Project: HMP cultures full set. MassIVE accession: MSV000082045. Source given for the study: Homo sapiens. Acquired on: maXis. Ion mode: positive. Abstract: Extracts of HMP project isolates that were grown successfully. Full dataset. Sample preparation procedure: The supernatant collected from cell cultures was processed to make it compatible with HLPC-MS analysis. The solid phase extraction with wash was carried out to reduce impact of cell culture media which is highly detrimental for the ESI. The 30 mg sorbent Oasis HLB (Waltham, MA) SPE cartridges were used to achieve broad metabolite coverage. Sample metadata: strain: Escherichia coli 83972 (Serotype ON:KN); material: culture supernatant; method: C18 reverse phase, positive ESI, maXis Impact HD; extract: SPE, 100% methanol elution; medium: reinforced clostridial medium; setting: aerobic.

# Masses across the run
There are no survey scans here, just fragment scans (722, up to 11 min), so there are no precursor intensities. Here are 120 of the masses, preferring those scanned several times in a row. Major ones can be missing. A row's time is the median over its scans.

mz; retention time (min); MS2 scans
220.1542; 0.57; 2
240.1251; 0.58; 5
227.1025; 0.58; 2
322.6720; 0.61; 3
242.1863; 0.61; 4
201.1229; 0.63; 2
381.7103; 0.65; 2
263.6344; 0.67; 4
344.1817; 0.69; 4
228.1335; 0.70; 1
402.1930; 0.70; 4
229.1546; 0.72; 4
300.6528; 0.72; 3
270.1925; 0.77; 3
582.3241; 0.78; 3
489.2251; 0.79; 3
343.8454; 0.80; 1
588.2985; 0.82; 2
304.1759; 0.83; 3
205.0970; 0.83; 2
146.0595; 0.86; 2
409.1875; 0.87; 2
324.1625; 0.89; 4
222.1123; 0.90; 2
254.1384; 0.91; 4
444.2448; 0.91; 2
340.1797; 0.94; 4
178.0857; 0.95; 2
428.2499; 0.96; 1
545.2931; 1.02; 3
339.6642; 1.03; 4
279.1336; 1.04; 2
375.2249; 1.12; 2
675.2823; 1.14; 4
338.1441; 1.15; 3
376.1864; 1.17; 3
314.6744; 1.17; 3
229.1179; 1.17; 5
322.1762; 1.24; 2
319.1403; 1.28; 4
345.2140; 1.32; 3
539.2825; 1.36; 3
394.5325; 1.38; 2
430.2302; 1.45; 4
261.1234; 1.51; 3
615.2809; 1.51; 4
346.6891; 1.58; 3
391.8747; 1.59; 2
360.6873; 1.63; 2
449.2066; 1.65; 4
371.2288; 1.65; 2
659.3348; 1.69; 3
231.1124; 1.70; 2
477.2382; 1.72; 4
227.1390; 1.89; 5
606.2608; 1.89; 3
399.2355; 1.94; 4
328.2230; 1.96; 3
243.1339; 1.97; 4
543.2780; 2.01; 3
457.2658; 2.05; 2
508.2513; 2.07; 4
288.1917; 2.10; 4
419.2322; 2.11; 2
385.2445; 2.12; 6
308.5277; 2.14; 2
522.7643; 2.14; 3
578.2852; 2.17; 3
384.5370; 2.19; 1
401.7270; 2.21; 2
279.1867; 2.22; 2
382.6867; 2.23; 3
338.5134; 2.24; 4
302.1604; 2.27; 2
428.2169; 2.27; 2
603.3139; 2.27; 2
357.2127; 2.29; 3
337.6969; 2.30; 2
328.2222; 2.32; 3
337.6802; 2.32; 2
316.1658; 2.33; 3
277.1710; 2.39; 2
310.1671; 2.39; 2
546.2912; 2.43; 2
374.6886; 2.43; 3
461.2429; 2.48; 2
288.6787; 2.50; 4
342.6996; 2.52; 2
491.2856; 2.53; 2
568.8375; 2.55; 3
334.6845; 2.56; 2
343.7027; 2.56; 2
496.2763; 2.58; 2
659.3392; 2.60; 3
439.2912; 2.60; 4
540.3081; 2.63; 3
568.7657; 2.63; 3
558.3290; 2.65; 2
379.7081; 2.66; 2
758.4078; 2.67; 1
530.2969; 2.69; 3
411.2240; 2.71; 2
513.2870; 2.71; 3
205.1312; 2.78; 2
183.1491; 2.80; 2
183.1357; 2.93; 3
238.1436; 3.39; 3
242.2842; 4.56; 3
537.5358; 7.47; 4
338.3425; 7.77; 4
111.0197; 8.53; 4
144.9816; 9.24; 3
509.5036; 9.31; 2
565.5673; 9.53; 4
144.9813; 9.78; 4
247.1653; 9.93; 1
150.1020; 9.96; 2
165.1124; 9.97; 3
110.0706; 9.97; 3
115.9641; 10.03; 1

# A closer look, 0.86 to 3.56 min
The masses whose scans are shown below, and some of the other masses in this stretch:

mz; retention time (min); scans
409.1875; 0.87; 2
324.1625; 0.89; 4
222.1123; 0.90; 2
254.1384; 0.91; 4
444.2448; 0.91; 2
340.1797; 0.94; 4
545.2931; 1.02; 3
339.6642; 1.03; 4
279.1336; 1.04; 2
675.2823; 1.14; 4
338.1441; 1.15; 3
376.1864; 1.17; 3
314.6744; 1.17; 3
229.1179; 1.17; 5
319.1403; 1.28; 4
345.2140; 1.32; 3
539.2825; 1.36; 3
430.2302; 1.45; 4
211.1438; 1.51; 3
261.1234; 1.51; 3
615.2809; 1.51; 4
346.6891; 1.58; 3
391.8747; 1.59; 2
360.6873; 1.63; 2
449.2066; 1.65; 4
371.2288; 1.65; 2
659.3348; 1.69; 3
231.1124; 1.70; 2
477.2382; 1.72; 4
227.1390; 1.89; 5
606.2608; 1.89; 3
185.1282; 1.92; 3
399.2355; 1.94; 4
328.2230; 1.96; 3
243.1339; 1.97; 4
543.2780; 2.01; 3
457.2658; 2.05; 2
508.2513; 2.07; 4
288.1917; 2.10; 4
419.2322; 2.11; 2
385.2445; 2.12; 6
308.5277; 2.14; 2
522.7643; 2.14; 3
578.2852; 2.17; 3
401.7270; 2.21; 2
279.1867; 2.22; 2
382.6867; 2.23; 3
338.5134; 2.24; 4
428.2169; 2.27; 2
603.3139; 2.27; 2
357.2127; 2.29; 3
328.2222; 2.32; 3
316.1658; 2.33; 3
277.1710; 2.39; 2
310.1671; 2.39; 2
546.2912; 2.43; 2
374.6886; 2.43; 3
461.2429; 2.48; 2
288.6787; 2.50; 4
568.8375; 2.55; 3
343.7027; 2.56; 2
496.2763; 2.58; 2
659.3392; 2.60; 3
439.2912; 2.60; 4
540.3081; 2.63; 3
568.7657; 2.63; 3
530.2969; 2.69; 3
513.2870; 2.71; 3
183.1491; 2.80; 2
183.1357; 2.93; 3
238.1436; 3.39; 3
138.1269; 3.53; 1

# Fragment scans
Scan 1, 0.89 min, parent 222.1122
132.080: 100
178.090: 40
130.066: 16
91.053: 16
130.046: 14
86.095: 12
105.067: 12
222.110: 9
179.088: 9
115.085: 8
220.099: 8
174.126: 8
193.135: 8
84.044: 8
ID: Ion C12H16NO3+, likely [M+H]+ of C12H15NO3; structure open.
Ranked candidates for C12H15NO3 [M+H]+:
  2-(4-morpholin-4-ylphenyl)acetic acid, O=C(O)Cc1ccc(N2CCOCC2)cc1, p=0.18
  other, p=0.82
Peaks:
  84.044: C4H6NO+ (loss of C8H10O2)
  86.095: C5H12N+ (loss of C7H4O3)
  91.053: C7H7+ (loss of C5H9NO3)
  130.066: C9H8N+ (loss of C3H8O3)
  132.080: C9H10N+ (loss of C3H6O3)
  222.110: C12H16NO3+ (precursor)

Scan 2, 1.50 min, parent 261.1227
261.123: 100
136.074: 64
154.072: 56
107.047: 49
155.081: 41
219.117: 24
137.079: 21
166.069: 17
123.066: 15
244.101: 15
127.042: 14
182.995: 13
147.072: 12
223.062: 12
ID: Composition C14H17N2O3+; not identified further. Much of the strong signal is not assigned to this ion.

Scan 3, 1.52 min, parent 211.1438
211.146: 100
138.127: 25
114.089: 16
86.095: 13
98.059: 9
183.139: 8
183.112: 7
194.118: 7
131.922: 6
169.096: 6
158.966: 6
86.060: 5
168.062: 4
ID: Mass differences fit C2H4 to 183.112, C3H6 to 169.096. Small ions: 138.127 C9H16N+, 86.060 C4H8NO+. No confident formula. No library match.

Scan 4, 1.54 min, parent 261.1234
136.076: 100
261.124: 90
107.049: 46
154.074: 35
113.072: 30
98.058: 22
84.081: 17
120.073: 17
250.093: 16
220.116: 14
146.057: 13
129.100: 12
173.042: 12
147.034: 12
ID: [M+H]+ of C14H16N2O3; a weak lead is cyclo(tyrosyl-prolyl), O=C1NC(Cc2ccc(O)cc2)C(=O)N2CCCC12 or something close to it.
Peaks:
  84.081: C5H10N+ (loss of C9H7NO3)
  107.049: C7H7O+ (loss of C7H10N2O2)
  113.072: C5H9N2O+ (loss of C9H8O2)
  136.076: C8H10NO+ (loss of C6H7NO2)
  154.074: C7H10N2O2+•
  261.124: C14H17N2O3+ (precursor)

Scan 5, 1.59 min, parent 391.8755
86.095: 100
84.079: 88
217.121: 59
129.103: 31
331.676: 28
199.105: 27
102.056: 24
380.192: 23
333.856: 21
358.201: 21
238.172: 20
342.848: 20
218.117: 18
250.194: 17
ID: Small ions: 102.056 C4H8NO2+, 86.095 C5H12N+, 84.079 C5H10N+. Commonly read as 86.095 (leucine or isoleucine immonium), 84.079 (lysine or pipecolate immonium), though other structures fit. No confident formula. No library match.

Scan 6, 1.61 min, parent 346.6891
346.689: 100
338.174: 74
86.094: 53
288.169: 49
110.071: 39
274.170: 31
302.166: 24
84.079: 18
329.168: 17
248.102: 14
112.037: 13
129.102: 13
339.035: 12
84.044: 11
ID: Small ions: 84.044 C4H6NO+. Commonly read as 84.044 (glutamate or glutamine fragment), though other structures fit. No confident formula. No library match.

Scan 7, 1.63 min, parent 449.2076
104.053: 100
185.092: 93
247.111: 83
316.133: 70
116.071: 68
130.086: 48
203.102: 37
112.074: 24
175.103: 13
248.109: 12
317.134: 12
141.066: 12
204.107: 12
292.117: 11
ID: Likely CSCCC(NC(=O)C(NC(=O)C(N)C(C)O)C(C)O)C(=O)N1CCCC1C(=O)O or a close isomer (C18H32N4O7S, [M+H]+).
Peaks:
  104.053: C4H10NS+
  116.071: C5H10NO2+
  130.086: C6H12NO2+
  141.066: C6H9N2O2+
  185.092: C8H13N2O3+
  203.102: C8H15N2O4+
  247.111: C10H19N2O3S+
  292.117: C15H18NO5+
  316.133: C13H22N3O4S+ (loss of C5H11NO3)

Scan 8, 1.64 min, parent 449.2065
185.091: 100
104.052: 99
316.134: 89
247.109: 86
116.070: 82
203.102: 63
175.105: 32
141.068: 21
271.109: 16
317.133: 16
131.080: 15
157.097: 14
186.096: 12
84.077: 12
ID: Likely CSCCC(NC(=O)C(NC(=O)C(N)C(C)O)C(C)O)C(=O)N1CCCC1C(=O)O or a close isomer (C18H32N4O7S, [M+H]+).
Peaks:
  104.052: C4H10NS+
  116.070: C5H10NO2+
  131.080: C5H11N2O2+
  157.097: C7H13N2O2+
  185.091: C8H13N2O3+
  203.102: C8H15N2O4+
  247.109: C10H19N2O3S+
  271.109: C12H19N2O3S+ (loss of C6H14N2O4)

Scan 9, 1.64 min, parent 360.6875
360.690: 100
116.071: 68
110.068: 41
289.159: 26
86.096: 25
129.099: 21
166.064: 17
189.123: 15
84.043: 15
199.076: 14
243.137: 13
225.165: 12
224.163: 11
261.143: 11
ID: Small ions: 116.071 C5H10NO2+, 86.096 C5H12N+. Commonly read as 86.096 (leucine or isoleucine immonium), though other structures fit. No confident formula. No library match.

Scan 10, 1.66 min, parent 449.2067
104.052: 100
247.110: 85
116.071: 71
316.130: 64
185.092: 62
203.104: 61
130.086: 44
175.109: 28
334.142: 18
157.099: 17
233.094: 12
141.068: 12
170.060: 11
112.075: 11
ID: [M+H]+ of C18H32N4O7S; a weak lead is CSCCC(NC(=O)C(NC(=O)C(N)C(C)O)C(C)O)C(=O)N1CCCC1C(=O)O or something close to it.
Peaks:
  104.052: C4H10NS+
  112.075: C6H10NO+
  116.071: C5H10NO2+
  130.086: C6H12NO2+
  141.068: C11H9+
  175.109: C10H13N3+•
  185.092: C8H13N2O3+
  203.104: C11H13N3O+•
  247.110: C10H19N2O3S+
  334.142: C13H24N3O5S+ (loss of C5H9NO2)

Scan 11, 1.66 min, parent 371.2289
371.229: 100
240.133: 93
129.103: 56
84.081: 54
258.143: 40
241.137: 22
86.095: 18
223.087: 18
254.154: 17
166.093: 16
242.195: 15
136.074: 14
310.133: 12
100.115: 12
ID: Tentative composition C17H31N4O5+.
Peaks:
  84.081: C5H10N+
  86.095: C5H12N+
  136.074: C6H8N4+•
  240.133: C11H18N3O3+ (loss of C6H13NO2)
  258.143: C11H20N3O4+ (loss of C6H11NO)
  371.229: C17H31N4O5+ (precursor)

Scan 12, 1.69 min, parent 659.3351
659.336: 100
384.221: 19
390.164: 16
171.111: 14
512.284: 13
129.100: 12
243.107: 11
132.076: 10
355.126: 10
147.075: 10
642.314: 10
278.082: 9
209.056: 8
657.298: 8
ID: Ion C27H47N8O11+, likely [M+H]+ of C27H46N8O11; structure open. Likely class: Polypeptides. A better scan would help confirm this.
Peaks:
  132.076: C4H10N3O2+
  147.075: C5H11N2O3+
  659.336: C27H47N8O11+ (precursor)

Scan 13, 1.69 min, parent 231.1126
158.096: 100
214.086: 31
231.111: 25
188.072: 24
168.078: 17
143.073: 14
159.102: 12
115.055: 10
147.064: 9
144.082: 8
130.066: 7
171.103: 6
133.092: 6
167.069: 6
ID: [M+H]+ of C13H14N2O2, probably Tetrahydroharman-3-carboxylic acid, CC1NC(C(=O)O)Cc2c1[nH]c1ccccc21. A better scan would help confirm this.
Ranked candidates for C13H14N2O2 [M+H]+:
  Tetrahydroharman-3-carboxylic acid, CC1NC(C(=O)O)Cc2c1[nH]c1ccccc21, p=0.80
  other, p=0.20
Peaks:
  115.055: C9H7+ (loss of C4H8N2O2)
  130.066: C9H8N+ indolylmethyl (quinolinium)
  143.073: C10H9N+•
  158.096: C11H12N+ (loss of C2H3NO2)
  214.086: C13H12NO2+ (loss of NH3)
  231.111: C13H15N2O2+ (precursor)

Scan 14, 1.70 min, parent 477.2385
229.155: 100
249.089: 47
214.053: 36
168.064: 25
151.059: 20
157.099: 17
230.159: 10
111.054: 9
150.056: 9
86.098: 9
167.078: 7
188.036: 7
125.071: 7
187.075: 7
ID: Ion C20H37N4O7S+, likely [M+H]+ of C20H36N4O7S; structure open.
Ranked candidates for C20H36N4O7S [M+H]+:
  CCC(C)C(NC(=O)C1CCCN1C(=O)C(CCS(C)=O)NC(=O)C(N)C(C)O)C(=O)O (in silico), p=0.08
  CC(C)CC(NC(=O)C1CCCN1C(=O)C(CCS(C)=O)NC(=O)C(N)C(C)O)C(=O)O (in silico), p=0.03
  other, p=0.89
Peaks:
  125.071: C6H9N2O+
  150.056: C8H8NO2+
  151.059: C5H11O5+
  187.075: C12H11O2+
  188.036: C7H10NO3S+
  214.053: C9H12NO3S+
  229.155: C11H21N2O3+

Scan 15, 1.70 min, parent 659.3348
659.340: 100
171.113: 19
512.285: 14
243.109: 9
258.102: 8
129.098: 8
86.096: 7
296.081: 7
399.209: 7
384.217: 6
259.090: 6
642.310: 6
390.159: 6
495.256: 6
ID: Mass differences fit NH3 to 642.310. Small ions: 86.096 C5H12N+. Commonly read as 86.096 (leucine or isoleucine immonium), though other structures fit. No confident formula. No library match.

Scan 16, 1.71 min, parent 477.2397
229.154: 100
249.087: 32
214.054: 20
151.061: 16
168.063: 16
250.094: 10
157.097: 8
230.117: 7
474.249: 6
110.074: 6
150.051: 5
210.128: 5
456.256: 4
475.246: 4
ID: Ion C20H37N4O7S+, likely [M+H]+ of C20H36N4O7S; structure open.
Ranked candidates for C20H36N4O7S [M+H]+:
  CCC(C)C(NC(=O)C1CCCN1C(=O)C(CCS(C)=O)NC(=O)C(N)C(C)O)C(=O)O (in silico), p=0.08
  CC(C)CC(NC(=O)C1CCCN1C(=O)C(CCS(C)=O)NC(=O)C(N)C(C)O)C(=O)O (in silico), p=0.03
  other, p=0.89
Peaks:
  150.051: C3H8N3O4+
  151.061: C6H7N4O+
  157.097: C7H13N2O2+
  229.154: C11H21N2O3+
  230.117: C14H16NO2+
  249.087: C12H13N2O4+

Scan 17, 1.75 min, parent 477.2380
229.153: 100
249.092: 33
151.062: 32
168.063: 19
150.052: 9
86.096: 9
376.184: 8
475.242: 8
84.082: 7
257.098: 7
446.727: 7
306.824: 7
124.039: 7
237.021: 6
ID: Ion C20H37N4O7S+, likely [M+H]+ of C20H36N4O7S; structure open. A better scan would help confirm this.
Ranked candidates for C20H36N4O7S [M+H]+:
  CCC(C)C(NC(=O)C1CCCN1C(=O)C(CCS(C)=O)NC(=O)C(N)C(C)O)C(=O)O (in silico), p=0.07
  CC(C)CC(NC(=O)C1CCCN1C(=O)C(CCS(C)=O)NC(=O)C(N)C(C)O)C(=O)O (in silico), p=0.03
  other, p=0.90
Peaks:
  86.096: C5H12N+
  124.039: C6H6NO2+
  151.062: C8H9NO2+•
  229.153: C11H21N2O3+
  257.098: C16H17OS+
  376.184: C19H26N3O5+

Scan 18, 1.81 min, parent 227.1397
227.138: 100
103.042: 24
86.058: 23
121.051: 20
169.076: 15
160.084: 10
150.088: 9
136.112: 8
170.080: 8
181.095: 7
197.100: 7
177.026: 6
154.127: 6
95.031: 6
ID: Composition C11H19N2O3+; not identified further. A better scan would help confirm this.

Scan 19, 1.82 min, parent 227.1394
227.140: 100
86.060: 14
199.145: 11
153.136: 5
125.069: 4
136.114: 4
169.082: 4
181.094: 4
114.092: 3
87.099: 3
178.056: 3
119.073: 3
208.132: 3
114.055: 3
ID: [M+H]+ of C11H18N2O3; a weak lead is cyclo(L-Leu-L-4-Hyp), CC(C)CC1NC(=O)C2CC(O)CN2C1=O or something close to it.

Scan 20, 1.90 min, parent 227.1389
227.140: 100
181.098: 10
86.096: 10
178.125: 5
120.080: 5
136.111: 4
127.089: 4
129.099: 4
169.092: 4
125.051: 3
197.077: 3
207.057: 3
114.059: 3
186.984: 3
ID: Tentative composition C11H19N2O3+.

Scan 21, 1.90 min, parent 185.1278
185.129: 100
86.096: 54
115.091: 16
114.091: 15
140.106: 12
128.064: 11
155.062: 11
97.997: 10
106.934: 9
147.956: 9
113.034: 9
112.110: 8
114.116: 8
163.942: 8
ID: Ion C9H17N2O2+, likely [M+H]+ of C9H16N2O2; structure open. A better scan would help confirm this.
Ranked candidates for C9H16N2O2 [M+H]+:
  3-[(2S)-Butan-2-yl]-6-methylpiperazine-2,5-dione, CCC(C)C1NC(=O)C(C)NC1=O, p=0.29
  3-methyl-6-(2-methylpropyl)piperazine-2,5-dione, CC(C)CC1NC(=O)C(C)NC1=O, p=0.06
  other, p=0.65
Peaks:
  86.096: C5H12N+ (loss of C4H5NO2)
  113.034: C4H5N2O2+ (loss of C5H12)
  114.091: C6H12NO+ (loss of C3H5NO)
  140.106: C8H14NO+ (loss of CH3NO)
  185.129: C9H17N2O2+ (precursor)

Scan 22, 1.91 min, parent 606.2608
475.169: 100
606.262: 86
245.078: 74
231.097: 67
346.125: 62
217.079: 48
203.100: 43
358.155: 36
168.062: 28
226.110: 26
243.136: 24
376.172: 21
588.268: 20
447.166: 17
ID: Ion C24H40N5O13+, likely [M+H]+ of C24H39N5O13; structure open. A better scan would help confirm this.
Peaks:
  217.079: C6H11N5O4+•
  226.110: C14H14N2O+•
  231.097: C9H15N2O5+
  346.125: C13H20N3O8+
  358.155: C10H24N5O9+
  606.262: C24H40N5O13+ (precursor)

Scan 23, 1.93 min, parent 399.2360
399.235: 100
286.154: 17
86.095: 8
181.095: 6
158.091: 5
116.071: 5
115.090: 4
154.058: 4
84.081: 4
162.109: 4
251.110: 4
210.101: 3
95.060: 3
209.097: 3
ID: Ion C17H31N6O5+, likely [M+H]+ of C17H30N6O5; structure open. A better scan would help confirm this.
Peaks:
  84.081: C5H10N+
  86.095: C5H12N+
  95.060: C5H7N2+
  116.071: C5H10NO2+
  158.091: C6H12N3O2+
  210.101: C13H12N3+
  251.110: C6H15N6O5+ (loss of C11H16)
  286.154: C16H20N3O2+
  399.235: C17H31N6O5+ (precursor)

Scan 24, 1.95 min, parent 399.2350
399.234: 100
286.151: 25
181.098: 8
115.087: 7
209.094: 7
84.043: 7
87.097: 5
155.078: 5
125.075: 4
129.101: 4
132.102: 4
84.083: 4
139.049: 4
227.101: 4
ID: Ion C17H31N6O5+, likely [M+H]+ of C17H30N6O5; structure open. A better scan would help confirm this.
Peaks:
  84.043: C4H6NO+
  115.087: C5H11N2O+
  132.102: C6H14NO2+
  181.098: C9H13N2O2+
  227.101: C10H15N2O4+ (loss of C7H16N4O)
  286.151: C11H20N5O4+ (loss of C6H11NO)
  399.234: C17H31N6O5+ (precursor)

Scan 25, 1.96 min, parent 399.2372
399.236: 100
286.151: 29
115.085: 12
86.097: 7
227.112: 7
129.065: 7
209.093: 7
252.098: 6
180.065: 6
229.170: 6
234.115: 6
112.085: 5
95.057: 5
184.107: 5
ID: Tentative composition C17H31N6O5+. A better scan would help confirm this.
Peaks:
  86.097: C5H12N+
  115.085: C5H11N2O+
  129.065: C5H9N2O2+
  180.065: C9H10NO3+
  184.107: C8H14N3O2+
  209.093: C13H11N3+•
  227.112: C9H15N4O3+ (loss of C8H16N2O2)
  229.170: C15H21N2+ (loss of C2H10N4O5)
  252.098: C11H14N3O4+ (loss of C6H17N3O)
  286.151: C11H20N5O4+ (loss of C6H11NO)
  399.236: C17H31N6O5+ (precursor)

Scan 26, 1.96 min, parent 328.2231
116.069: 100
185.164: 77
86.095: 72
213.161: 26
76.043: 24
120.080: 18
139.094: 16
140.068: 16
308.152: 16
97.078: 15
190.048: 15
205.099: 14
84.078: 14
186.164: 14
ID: Ion C16H30N3O4+, likely [M+H]+ of C16H29N3O4; structure open. Much of the strong signal is not assigned to this ion.

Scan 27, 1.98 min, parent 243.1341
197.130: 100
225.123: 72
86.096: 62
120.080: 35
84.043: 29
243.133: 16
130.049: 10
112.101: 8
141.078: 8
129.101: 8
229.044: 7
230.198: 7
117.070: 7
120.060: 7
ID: Ion C11H19N2O4+, likely [M+H]+ of C11H18N2O4; structure open. Likely class: Carboxylic acids and derivatives.
Ranked candidates for C11H18N2O4 [M+H]+:
  CC(C)CC1NC(=O)C(CCC(=O)O)NC1=O, p=0.38
  Pyroglutamylleucine, CC(C)CC(NC(=O)C1CCC(=O)N1)C(=O)O, p=0.06
  3-(5-butan-2-yl-3,6-dioxopiperazin-2-yl)propanoic acid, CCC(C)C1NC(=O)C(CCC(=O)O)NC1=O, p=0.06
  other, p=0.50
Peaks:
  84.043: C4H6NO+ (loss of C7H13NO3)
  86.096: C5H12N+ (loss of C6H7NO4)
  117.070: C9H9+
  120.080: C8H10N+ (loss of C3H9NO4)
  130.049: C5H8NO3+ (loss of C6H11NO)
  225.123: C11H17N2O3+ (loss of H2O)
  243.133: C11H19N2O4+ (precursor)

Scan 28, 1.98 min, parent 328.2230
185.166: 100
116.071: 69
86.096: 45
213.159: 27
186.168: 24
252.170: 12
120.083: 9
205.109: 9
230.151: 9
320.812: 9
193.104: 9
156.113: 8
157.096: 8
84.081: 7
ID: Composition C16H30N3O4+; not identified further.
Peaks:
  84.081: C5H10N+
  86.096: C5H12N+
  116.071: C5H10NO2+
  156.113: C7H14N3O+ (loss of C9H16O3)
  157.096: C7H13N2O2+ (loss of C9H17NO2)
  213.159: C11H21N2O2+ (loss of C5H9NO2)
  252.170: C13H22N3O2+ (loss of C3H8O2)

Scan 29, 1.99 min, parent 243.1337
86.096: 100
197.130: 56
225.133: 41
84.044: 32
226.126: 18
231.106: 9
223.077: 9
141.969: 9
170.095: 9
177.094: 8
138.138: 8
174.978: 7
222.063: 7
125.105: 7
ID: Ion C11H19N2O4+, likely [M+H]+ of C11H18N2O4; structure open.
Ranked candidates for C11H18N2O4 [M+H]+:
  Pyroglutamylleucine, CC(C)CC(NC(=O)C1CCC(=O)N1)C(=O)O, p=0.17
  PyroglutamylIsoleucine, CCC(C)C(NC(=O)C1CCC(=O)N1)C(=O)O, p=0.07
  other, p=0.76
Peaks:
  84.044: C4H6NO+ (loss of C7H13NO3)
  86.096: C5H12N+ (loss of C6H7NO4)

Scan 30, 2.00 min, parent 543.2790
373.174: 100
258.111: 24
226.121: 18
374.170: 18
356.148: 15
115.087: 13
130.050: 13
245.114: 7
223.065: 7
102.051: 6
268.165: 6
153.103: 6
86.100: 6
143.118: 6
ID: Ion C23H39N6O9+, likely [M+H]+ of C23H38N6O9; structure open. A better scan would help confirm this.
Ranked candidates for C23H38N6O9 [M+H]+:
  CCC(C)C(NC(=O)CN)C(=O)N1CCCC1C(=O)NC(CCC(N)=O)C(=O)NC(CCC(=O)O)C(=O)O (in silico), p=0.10
  CC(C)CC(NC(=O)CN)C(=O)N1CCCC1C(=O)NC(CCC(N)=O)C(=O)NC(CCC(=O)O)C(=O)O (in silico), p=0.08
  other, p=0.82
Peaks:
  115.087: C5H11N2O+
  130.050: C5H8NO3+
  143.118: C7H15N2O+
  153.103: C8H13N2O+
  223.065: C5H11N4O6+
  258.111: C15H16NO3+
  268.165: C13H22N3O3+
  356.148: C20H22NO5+
  373.174: C20H25N2O5+

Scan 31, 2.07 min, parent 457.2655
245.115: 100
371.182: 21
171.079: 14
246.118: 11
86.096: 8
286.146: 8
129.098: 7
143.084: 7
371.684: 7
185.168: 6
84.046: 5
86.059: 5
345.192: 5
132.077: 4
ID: Ion C21H37N4O7+, likely [M+H]+ of C21H36N4O7; structure open.
Peaks:
  86.096: C5H12N+
  132.077: C4H10N3O2+
  171.079: C12H11O+
  371.182: C17H27N2O7+ (loss of C4H10N2)

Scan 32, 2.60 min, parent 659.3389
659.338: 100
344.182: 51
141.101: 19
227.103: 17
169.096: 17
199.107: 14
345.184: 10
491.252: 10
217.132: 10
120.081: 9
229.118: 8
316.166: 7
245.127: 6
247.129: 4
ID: Ion C32H47N6O9+, likely [M+H]+ of C32H46N6O9; structure open.
Ranked candidates for C32H46N6O9 [M+H]+:
  CC(N)C(=O)N1CCCC1C(=O)NC(Cc1ccccc1)C(=O)N1CCCC1C(=O)NC(CCC(=O)O)C(=O)NC(C(=O)O)C(C)C (in silico), p=0.23
  other, p=0.77
Peaks:
  120.081: C8H10N+
  141.101: C7H13N2O+
  169.096: C8H13N2O2+
  199.107: C9H15N2O3+
  217.132: C13H17N2O+
  245.127: C14H17N2O2+
  316.166: C17H22N3O3+
  344.182: C15H26N3O6+
  659.338: C32H47N6O9+ (precursor)

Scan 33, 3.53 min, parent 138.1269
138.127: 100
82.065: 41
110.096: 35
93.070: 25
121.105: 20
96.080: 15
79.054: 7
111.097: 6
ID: Ion C9H16N+, likely [M+H]+ of C9H15N; structure open.
Peaks:
  79.054: C6H7+ (loss of C3H9N)
  82.065: C5H8N+ (loss of C4H8)
  93.070: C7H9+ (loss of C2H7N)
  96.080: C6H10N+ (loss of C3H6)
  110.096: C7H12N+ (loss of C2H4)
  138.127: C9H16N+ (precursor)

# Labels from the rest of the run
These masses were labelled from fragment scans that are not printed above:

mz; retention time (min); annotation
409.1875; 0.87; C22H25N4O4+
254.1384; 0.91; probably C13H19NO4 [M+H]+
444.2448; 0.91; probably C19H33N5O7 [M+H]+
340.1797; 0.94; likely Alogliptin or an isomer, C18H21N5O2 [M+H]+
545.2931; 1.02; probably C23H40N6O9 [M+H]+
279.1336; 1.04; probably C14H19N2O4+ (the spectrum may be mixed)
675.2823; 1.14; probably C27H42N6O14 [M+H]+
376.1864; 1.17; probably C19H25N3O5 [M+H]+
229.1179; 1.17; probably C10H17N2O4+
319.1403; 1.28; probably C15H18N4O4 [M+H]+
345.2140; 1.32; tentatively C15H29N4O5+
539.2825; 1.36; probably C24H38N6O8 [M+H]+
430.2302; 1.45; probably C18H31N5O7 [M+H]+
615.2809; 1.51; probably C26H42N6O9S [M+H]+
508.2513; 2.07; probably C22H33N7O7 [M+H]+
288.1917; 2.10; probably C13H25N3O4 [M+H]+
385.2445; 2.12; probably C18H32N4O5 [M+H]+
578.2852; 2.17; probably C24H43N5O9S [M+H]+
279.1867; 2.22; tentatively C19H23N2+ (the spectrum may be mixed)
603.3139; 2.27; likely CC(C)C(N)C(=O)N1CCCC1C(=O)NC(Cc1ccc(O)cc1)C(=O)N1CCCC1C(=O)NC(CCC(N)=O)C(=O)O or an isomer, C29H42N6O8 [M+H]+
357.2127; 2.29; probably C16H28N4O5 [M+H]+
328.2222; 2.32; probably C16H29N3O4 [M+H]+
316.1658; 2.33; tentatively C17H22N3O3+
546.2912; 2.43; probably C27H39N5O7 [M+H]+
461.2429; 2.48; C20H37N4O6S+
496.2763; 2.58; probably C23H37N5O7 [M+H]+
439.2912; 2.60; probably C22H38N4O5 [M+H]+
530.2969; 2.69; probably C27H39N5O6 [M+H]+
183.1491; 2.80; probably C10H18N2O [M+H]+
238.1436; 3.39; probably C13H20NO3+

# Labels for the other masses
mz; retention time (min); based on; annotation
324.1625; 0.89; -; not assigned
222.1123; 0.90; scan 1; probably C12H15NO3 [M+H]+
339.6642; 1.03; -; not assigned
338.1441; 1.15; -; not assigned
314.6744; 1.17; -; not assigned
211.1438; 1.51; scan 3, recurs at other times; not assigned (perhaps background, or a peak's tail)
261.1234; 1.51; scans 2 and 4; tentatively cyclo(tyrosyl-prolyl) or an isomer, C14H16N2O3 [M+H]+
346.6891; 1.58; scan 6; not assigned
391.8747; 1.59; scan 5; not assigned
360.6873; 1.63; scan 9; not assigned
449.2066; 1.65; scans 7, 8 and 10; likely CSCCC(NC(=O)C(NC(=O)C(N)C(C)O)C(C)O)C(=O)N1CCCC1C(=O)O or an isomer, C18H32N4O7S [M+H]+
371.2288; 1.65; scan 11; tentatively C17H31N4O5+
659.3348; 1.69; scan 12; probably C27H46N8O11 [M+H]+
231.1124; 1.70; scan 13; likely Tetrahydroharman-3-carboxylic acid, C13H14N2O2 [M+H]+
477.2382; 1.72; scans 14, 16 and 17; probably C20H36N4O7S [M+H]+
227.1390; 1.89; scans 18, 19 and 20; tentatively cyclo(L-Leu-L-4-Hyp) or an isomer, C11H18N2O3 [M+H]+
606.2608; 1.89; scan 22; probably C24H39N5O13 [M+H]+
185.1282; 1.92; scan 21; probably C9H16N2O2 [M+H]+
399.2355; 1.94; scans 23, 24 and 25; probably C17H30N6O5 [M+H]+
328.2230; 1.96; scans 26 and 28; probably C16H29N3O4 [M+H]+ (the spectrum may be mixed)
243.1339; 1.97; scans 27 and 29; probably C11H18N2O4 [M+H]+
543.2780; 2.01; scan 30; probably C23H38N6O9 [M+H]+
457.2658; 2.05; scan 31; probably C21H36N4O7 [M+H]+
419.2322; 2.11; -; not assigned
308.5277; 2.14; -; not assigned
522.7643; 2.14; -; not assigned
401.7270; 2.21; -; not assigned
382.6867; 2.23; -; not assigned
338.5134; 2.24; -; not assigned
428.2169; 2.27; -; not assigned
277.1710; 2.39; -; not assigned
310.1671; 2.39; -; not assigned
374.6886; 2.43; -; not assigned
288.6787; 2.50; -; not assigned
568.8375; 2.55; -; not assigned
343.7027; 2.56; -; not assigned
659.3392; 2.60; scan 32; probably C32H46N6O9 [M+H]+
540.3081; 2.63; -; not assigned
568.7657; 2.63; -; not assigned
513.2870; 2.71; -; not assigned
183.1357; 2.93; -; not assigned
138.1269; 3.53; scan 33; probably C9H15N [M+H]+